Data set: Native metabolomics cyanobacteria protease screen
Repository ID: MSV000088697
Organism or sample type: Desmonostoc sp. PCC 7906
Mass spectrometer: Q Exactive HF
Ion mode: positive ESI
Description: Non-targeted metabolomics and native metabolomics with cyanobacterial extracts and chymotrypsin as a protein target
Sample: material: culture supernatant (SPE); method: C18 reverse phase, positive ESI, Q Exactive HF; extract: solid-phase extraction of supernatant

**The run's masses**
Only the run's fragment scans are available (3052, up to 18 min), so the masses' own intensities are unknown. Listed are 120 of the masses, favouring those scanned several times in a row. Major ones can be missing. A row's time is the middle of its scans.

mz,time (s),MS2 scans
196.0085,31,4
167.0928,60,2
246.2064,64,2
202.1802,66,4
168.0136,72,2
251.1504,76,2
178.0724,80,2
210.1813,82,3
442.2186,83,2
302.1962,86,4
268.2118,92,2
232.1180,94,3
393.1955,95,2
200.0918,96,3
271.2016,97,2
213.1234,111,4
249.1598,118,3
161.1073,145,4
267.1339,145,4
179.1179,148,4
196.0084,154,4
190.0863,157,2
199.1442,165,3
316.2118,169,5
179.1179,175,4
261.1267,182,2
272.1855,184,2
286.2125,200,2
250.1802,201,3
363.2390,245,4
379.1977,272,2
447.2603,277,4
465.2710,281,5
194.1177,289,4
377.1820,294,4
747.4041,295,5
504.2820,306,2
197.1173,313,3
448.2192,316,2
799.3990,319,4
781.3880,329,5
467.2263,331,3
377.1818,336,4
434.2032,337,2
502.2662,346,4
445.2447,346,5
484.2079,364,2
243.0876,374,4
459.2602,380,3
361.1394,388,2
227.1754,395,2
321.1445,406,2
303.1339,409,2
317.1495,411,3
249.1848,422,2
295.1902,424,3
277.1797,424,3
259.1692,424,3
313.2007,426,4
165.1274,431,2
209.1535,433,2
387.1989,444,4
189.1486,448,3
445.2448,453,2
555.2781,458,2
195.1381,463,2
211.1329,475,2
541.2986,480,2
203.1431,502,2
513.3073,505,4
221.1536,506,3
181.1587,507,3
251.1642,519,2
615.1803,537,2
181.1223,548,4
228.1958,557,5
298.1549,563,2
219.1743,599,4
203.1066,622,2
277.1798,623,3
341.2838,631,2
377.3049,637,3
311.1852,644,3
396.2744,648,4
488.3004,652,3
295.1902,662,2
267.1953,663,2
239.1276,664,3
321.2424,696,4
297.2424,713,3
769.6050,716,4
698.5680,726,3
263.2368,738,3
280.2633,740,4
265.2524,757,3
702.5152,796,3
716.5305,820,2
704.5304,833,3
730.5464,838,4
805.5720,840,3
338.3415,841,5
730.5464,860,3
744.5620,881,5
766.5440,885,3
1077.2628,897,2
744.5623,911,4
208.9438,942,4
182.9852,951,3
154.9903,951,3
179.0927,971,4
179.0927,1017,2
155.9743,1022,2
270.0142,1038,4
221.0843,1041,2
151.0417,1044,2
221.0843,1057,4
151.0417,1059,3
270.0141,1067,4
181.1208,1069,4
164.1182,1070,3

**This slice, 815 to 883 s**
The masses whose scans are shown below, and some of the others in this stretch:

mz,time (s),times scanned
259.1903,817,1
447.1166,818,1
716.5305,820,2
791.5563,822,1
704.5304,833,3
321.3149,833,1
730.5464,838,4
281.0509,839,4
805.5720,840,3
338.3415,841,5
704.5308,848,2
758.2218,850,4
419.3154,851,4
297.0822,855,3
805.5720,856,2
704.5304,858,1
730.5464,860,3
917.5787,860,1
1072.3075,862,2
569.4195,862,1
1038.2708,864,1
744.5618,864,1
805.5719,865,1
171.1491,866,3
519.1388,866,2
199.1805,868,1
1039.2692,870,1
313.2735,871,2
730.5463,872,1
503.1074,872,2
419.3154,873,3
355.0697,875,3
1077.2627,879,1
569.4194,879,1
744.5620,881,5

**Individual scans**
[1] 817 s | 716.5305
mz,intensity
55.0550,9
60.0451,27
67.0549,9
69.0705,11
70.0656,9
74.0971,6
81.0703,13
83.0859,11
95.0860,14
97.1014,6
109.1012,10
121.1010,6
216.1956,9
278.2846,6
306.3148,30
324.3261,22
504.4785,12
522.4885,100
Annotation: Formula candidates: C39H74NO10+ 0.54. If C39H74NO10+: fragments: 522.4885 C33H64NO3+, 504.4785 C33H62NO2+, 324.3261 C21H42NO+, 278.2846 C19H36N+, 216.1956 C12H26NO2+, 121.1010 C9H13+, 109.1012 C8H13+, 97.1014 C7H13+, 95.0860 C7H11+, 83.0859 C6H11+, 81.0703 C6H9+, 74.0971 C4H12N+, 70.0656 C4H8N+, 69.0705 C5H9+, 67.0549 C5H7+, 60.0451 C2H6NO+, 55.0550 C4H7+.

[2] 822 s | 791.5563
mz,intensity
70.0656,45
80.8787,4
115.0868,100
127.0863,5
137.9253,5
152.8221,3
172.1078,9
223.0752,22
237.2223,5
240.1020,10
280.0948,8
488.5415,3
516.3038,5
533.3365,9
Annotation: Low-mass fragments fit 115.0868 C5H11N2O+, 70.0656 C4H8N+.

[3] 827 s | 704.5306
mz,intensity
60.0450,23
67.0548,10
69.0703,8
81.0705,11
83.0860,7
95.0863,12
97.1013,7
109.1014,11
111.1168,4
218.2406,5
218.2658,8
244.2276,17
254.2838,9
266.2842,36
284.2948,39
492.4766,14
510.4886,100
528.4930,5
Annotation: Tentatively Alpha-Galactouronosylceramide II, CCCCCCCCCCCCCCCC(O)C(COC1OC(C(=O)O)C(O)C(O)C1O)NC(=O)C(O)CCCCCCCCCCCC or a related isomer (C38H73NO10, [M+H]+). (p = 0.69). Class: Sphingolipids.
Peak assignments:
  m/z 60.0450 C2H6NO+
  m/z 67.0548 C5H7+
  m/z 69.0703 C5H9+
  m/z 81.0705 C6H9+
  m/z 83.0860 C6H11+
  m/z 95.0863 C7H11+
  m/z 97.1013 C7H13+
  m/z 109.1014 C8H13+
  m/z 244.2276 C14H30NO2+
  m/z 266.2842 C18H36N+
  m/z 284.2948 C18H38NO+
  m/z 510.4886 C32H64NO3+ (loss of C6H10O7)

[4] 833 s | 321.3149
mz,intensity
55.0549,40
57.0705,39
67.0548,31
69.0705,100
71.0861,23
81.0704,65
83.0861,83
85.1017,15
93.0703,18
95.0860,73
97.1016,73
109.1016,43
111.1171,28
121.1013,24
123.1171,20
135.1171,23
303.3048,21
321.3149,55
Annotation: Composition C22H41O+; not identified further. (p = 1.00). Class: Fatty Acyls.
Peak assignments:
  m/z 55.0549 C4H7+
  m/z 57.0705 C4H9+
  m/z 67.0548 C5H7+
  m/z 69.0705 C5H9+
  m/z 71.0861 C5H11+
  m/z 81.0704 C6H9+
  m/z 83.0861 C6H11+
  m/z 85.1017 C6H13+
  m/z 93.0703 C7H9+
  m/z 95.0860 C7H11+
  m/z 97.1016 C7H13+
  m/z 109.1016 C8H13+
  m/z 111.1171 C8H15+
  m/z 121.1013 C9H13+
  m/z 123.1171 C9H15+ (loss of C13H26O)
  m/z 135.1171 C10H15+ (loss of C12H26O)
  m/z 303.3048 C22H39+ (loss of H2O)
  m/z 321.3149 C22H41O+ (precursor)

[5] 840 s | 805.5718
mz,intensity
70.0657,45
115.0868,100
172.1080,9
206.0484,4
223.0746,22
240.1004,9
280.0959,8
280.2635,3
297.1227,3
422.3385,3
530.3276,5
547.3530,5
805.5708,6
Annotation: Low-mass fragments fit 172.1080 C7H14N3O2+, 115.0868 C5H11N2O+, 70.0657 C4H8N+.

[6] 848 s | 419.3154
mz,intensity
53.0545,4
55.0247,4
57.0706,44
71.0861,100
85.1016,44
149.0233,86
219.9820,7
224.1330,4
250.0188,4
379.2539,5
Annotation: Low-mass fragments fit 149.0233 C8H5O3+, 85.1016 C6H13+, 71.0861 C5H11+.

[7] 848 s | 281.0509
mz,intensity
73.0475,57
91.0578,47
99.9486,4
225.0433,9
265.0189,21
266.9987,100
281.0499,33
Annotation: Likely siloxane background ion. (p = 0.95)

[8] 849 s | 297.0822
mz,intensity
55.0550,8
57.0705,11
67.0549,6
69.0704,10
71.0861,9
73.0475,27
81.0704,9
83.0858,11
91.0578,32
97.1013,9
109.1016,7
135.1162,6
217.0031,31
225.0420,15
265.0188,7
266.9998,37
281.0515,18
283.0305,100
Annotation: Low-mass fragments fit 83.0858 C6H11+, 81.0704 C6H9+, 71.0861 C5H11+, 69.0704 C5H9+, 67.0549 C5H7+, 57.0705 C4H9+.

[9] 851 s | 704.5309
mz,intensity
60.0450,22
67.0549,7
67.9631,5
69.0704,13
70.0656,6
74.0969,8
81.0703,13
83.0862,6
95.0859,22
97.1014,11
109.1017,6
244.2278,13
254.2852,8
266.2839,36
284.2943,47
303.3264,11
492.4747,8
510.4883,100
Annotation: Tentatively Alpha-Galactouronosylceramide II, CCCCCCCCCCCCCCCC(O)C(COC1OC(C(=O)O)C(O)C(O)C1O)NC(=O)C(O)CCCCCCCCCCCC or a related isomer (C38H73NO10, [M+H]+). (p = 0.67). Class: Sphingolipids.
Peak assignments:
  m/z 60.0450 C2H6NO+
  m/z 67.0549 C5H7+
  m/z 69.0704 C5H9+
  m/z 70.0656 C4H8N+
  m/z 74.0969 C4H12N+
  m/z 81.0703 C6H9+
  m/z 83.0862 C6H11+
  m/z 95.0859 C7H11+
  m/z 97.1014 C7H13+
  m/z 109.1017 C8H13+
  m/z 244.2278 C14H30NO2+
  m/z 254.2852 C17H36N+
  m/z 510.4883 C32H64NO3+ (loss of C6H10O7)

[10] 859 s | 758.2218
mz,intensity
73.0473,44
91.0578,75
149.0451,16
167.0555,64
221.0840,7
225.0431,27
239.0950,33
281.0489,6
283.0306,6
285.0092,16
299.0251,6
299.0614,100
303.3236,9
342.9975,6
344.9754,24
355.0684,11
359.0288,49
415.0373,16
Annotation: Likely siloxane background ion. (p = 0.95)

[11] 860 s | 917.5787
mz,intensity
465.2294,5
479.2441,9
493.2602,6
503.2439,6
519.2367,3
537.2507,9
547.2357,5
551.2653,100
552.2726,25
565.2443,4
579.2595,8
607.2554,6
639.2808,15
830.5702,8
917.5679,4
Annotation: Tentative composition C56H77N4O7+. (p = 0.68).
Structure candidates for C56H76N4O7 [M+H]+, most likely first:
  17% C=Cc1c(C)c2cc3nc(c4c5nc(cc6[nH]c(cc1[nH]2)c(C)c6CC)C(C)=C5C(=O)OC4(OC)C(=O)OC)C(CCC(=O)OCC=C(C)CCCC(C)CCCC(C)CCCC(C)C)C3C
  6% C=Cc1c2[nH]c(c1C)C=C1N=C(C(=C(O)C(=O)OC)C3=NC(=CC4=NC(=C2)C(C)=C4CC)C(C)=C3C(=O)OC)C(CCC(=O)OCC=C(C)CCCC(C)CCCC(C)CCCC(C)C)C1C
  77% other
Peak assignments:
  m/z 537.2507 C32H33N4O4+
  m/z 547.2357 C33H31N4O4+
  m/z 551.2653 C33H35N4O4+
  m/z 552.2726 C30H38N3O7+
  m/z 565.2443 C33H33N4O5+
  m/z 607.2554 C35H35N4O6+

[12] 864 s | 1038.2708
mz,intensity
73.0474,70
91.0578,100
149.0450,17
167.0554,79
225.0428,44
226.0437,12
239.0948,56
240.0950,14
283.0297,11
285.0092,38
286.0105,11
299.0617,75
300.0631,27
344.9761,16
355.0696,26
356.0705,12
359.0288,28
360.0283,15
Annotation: Likely siloxane background ion. (p = 0.95)

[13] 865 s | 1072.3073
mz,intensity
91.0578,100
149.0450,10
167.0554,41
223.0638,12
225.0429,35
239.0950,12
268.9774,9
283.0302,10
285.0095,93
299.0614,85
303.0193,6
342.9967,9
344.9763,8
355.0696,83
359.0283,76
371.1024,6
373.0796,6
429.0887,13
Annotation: Likely siloxane background ion. (p = 0.95)

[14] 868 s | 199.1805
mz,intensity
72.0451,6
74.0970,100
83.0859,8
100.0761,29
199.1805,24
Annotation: Ion C11H23N2O+, likely [M+H]+ of C11H22N2O; structure open. (p = 0.96). Class: Organic carbonic acids and derivatives.
Structure candidates for C11H22N2O [M+H]+, most likely first:
  20% 3-cyclohexyl-1,1-diethylurea, CCN(CC)C(=O)NC1CCCCC1
  80% other
Peak assignments:
  m/z 72.0451 C3H6NO+ (loss of C8H17N)
  m/z 74.0970 C4H12N+ (loss of C7H11NO)
  m/z 83.0859 C6H11+ (loss of C5H12N2O)
  m/z 100.0761 C5H10NO+ (loss of C6H13N)
  m/z 199.1805 C11H23N2O+ (precursor)

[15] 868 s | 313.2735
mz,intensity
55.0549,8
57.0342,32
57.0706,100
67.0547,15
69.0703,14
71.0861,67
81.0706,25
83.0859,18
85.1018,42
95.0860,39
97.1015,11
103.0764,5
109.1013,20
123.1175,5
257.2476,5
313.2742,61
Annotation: Composition C19H37O3+; not identified further. (p = 1.00). Class: Glycerolipids.
Peak assignments:
  m/z 55.0549 C4H7+
  m/z 57.0342 C3H5O+
  m/z 57.0706 C4H9+
  m/z 67.0547 C5H7+
  m/z 69.0703 C5H9+
  m/z 71.0861 C5H11+
  m/z 81.0706 C6H9+
  m/z 83.0859 C6H11+
  m/z 85.1018 C6H13+
  m/z 95.0860 C7H11+
  m/z 97.1015 C7H13+
  m/z 103.0764 C5H11O2+
  m/z 109.1013 C8H13+
  m/z 123.1175 C9H15+ (loss of C10H22O3)
  m/z 257.2476 C16H33O2+ (loss of C3H4O)
  m/z 313.2742 C19H37O3+ (precursor)

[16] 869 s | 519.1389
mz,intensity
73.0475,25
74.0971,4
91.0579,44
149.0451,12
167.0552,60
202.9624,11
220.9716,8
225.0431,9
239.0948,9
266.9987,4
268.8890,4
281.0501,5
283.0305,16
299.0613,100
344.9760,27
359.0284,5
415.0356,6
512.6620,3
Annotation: Likely siloxane background ion. (p = 0.95)

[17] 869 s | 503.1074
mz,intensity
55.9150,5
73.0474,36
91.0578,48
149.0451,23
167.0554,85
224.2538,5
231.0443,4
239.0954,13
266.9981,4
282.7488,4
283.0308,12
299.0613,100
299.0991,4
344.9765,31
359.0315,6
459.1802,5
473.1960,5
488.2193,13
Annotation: Likely siloxane background ion. (p = 0.95)

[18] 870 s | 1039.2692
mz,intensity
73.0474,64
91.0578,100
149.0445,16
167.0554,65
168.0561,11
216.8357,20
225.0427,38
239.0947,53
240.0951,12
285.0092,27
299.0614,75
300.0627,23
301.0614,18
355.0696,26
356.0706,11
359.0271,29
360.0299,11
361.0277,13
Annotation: Likely siloxane background ion. (p = 0.95)

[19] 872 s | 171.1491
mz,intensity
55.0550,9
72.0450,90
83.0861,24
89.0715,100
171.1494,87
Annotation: Ion C9H19N2O+, likely [M+H]+ of C9H18N2O; structure open. (p = 0.91).
Structure candidates for C9H18N2O [M+H]+, most likely first:
  28% 3-Cyclohexyl-1,1-dimethylurea, CN(C)C(=O)NC1CCCCC1
  72% other
Peak assignments:
  m/z 55.0550 C4H7+ (loss of C5H12N2O)
  m/z 72.0450 C3H6NO+ (loss of C6H13N)
  m/z 83.0861 C6H11+ (loss of C3H8N2O)
  m/z 89.0715 C3H9N2O+ (loss of C6H10)
  m/z 171.1494 C9H19N2O+ (precursor)

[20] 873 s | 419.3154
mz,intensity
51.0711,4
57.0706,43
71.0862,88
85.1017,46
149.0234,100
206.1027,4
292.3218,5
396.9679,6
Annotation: Formula candidates: C26H43O4+ 0.82. Top candidate: [M+H]+ of C26H42O4. If C26H43O4+: peaks explained: 149.0234 C8H5O3+, 85.1017 C6H13+, 71.0862 C5H11+, 57.0706 C4H9+.

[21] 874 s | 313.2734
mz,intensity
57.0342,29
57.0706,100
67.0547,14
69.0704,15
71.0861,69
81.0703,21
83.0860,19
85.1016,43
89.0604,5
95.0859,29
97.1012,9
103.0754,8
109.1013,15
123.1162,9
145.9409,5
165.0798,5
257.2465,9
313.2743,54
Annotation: Likely the lipid MG 16:0 (C19H38O4, [M+H-H2O]+). (p = 0.84).
Peak assignments:
  m/z 57.0342 C3H5O+
  m/z 57.0706 C4H9+
  m/z 67.0547 C5H7+
  m/z 69.0704 C5H9+
  m/z 71.0861 C5H11+
  m/z 81.0703 C6H9+
  m/z 83.0860 C6H11+
  m/z 85.1016 C6H13+
  m/z 95.0859 C7H11+
  m/z 97.1012 C7H13+
  m/z 103.0754 C5H11O2+
  m/z 109.1013 C8H13+
  m/z 123.1162 C9H15+ (loss of C10H22O3)
  m/z 313.2743 C19H37O3+ (precursor)

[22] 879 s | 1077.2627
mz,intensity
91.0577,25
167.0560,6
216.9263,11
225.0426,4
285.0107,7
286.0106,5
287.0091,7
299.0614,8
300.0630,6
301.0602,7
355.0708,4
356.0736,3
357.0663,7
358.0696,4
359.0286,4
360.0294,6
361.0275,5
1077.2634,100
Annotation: Unassigned.

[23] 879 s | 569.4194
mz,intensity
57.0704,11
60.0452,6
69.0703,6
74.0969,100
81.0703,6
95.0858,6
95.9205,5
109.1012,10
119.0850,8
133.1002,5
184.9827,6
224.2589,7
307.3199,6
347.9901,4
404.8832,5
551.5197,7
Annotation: Low-mass fragments fit 109.1012 C8H13+, 95.0858 C7H11+, 81.0703 C6H9+, 74.0969 C4H12N+, 69.0703 C5H9+, 57.0704 C4H9+.

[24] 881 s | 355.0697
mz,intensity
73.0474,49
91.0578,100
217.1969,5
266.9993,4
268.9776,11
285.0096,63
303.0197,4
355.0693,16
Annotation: Likely siloxane background ion. (p = 0.95)

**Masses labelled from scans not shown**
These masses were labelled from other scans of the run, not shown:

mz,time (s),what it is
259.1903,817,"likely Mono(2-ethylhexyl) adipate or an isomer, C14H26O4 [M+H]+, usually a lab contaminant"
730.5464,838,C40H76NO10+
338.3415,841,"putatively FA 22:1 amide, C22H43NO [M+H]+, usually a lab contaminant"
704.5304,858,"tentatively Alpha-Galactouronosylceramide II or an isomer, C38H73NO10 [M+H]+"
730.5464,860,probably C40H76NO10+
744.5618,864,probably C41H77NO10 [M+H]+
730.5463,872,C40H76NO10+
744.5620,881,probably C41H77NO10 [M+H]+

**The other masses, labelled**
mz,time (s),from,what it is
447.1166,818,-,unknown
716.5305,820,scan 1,unknown
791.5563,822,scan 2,unknown
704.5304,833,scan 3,"tentatively Alpha-Galactouronosylceramide II or an isomer, C38H73NO10 [M+H]+"
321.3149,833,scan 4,C22H41O+
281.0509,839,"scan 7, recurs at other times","probably a siloxane background ion (perhaps background, or a peak's tail)"
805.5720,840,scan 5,unknown
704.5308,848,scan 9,"tentatively Alpha-Galactouronosylceramide II or an isomer, C38H73NO10 [M+H]+"
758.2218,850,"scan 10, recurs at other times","probably a siloxane background ion (perhaps background, or a peak's tail)"
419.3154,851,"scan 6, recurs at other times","unknown (perhaps background, or a peak's tail)"
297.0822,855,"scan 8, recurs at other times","unknown (perhaps background, or a peak's tail)"
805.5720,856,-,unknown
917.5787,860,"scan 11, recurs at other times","tentatively C56H77N4O7+ (perhaps background, or a peak's tail)"
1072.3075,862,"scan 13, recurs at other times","probably a siloxane background ion (perhaps background, or a peak's tail)"
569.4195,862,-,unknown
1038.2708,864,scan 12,probably a siloxane background ion
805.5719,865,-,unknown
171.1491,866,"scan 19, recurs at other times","probably C9H18N2O [M+H]+ (perhaps background, or a peak's tail)"
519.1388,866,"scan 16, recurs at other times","probably a siloxane background ion (perhaps background, or a peak's tail)"
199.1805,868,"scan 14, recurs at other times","probably C11H22N2O [M+H]+ (perhaps background, or a peak's tail)"
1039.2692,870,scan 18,probably a siloxane background ion
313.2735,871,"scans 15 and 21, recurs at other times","likely MG 16:0, C19H38O4 [M+H-H2O]+ (perhaps background, or a peak's tail)"
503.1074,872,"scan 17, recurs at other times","probably a siloxane background ion (perhaps background, or a peak's tail)"
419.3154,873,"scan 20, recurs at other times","unknown (perhaps background, or a peak's tail)"
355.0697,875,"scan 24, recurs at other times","probably a siloxane background ion (perhaps background, or a peak's tail)"
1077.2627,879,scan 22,unknown
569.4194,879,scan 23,unknown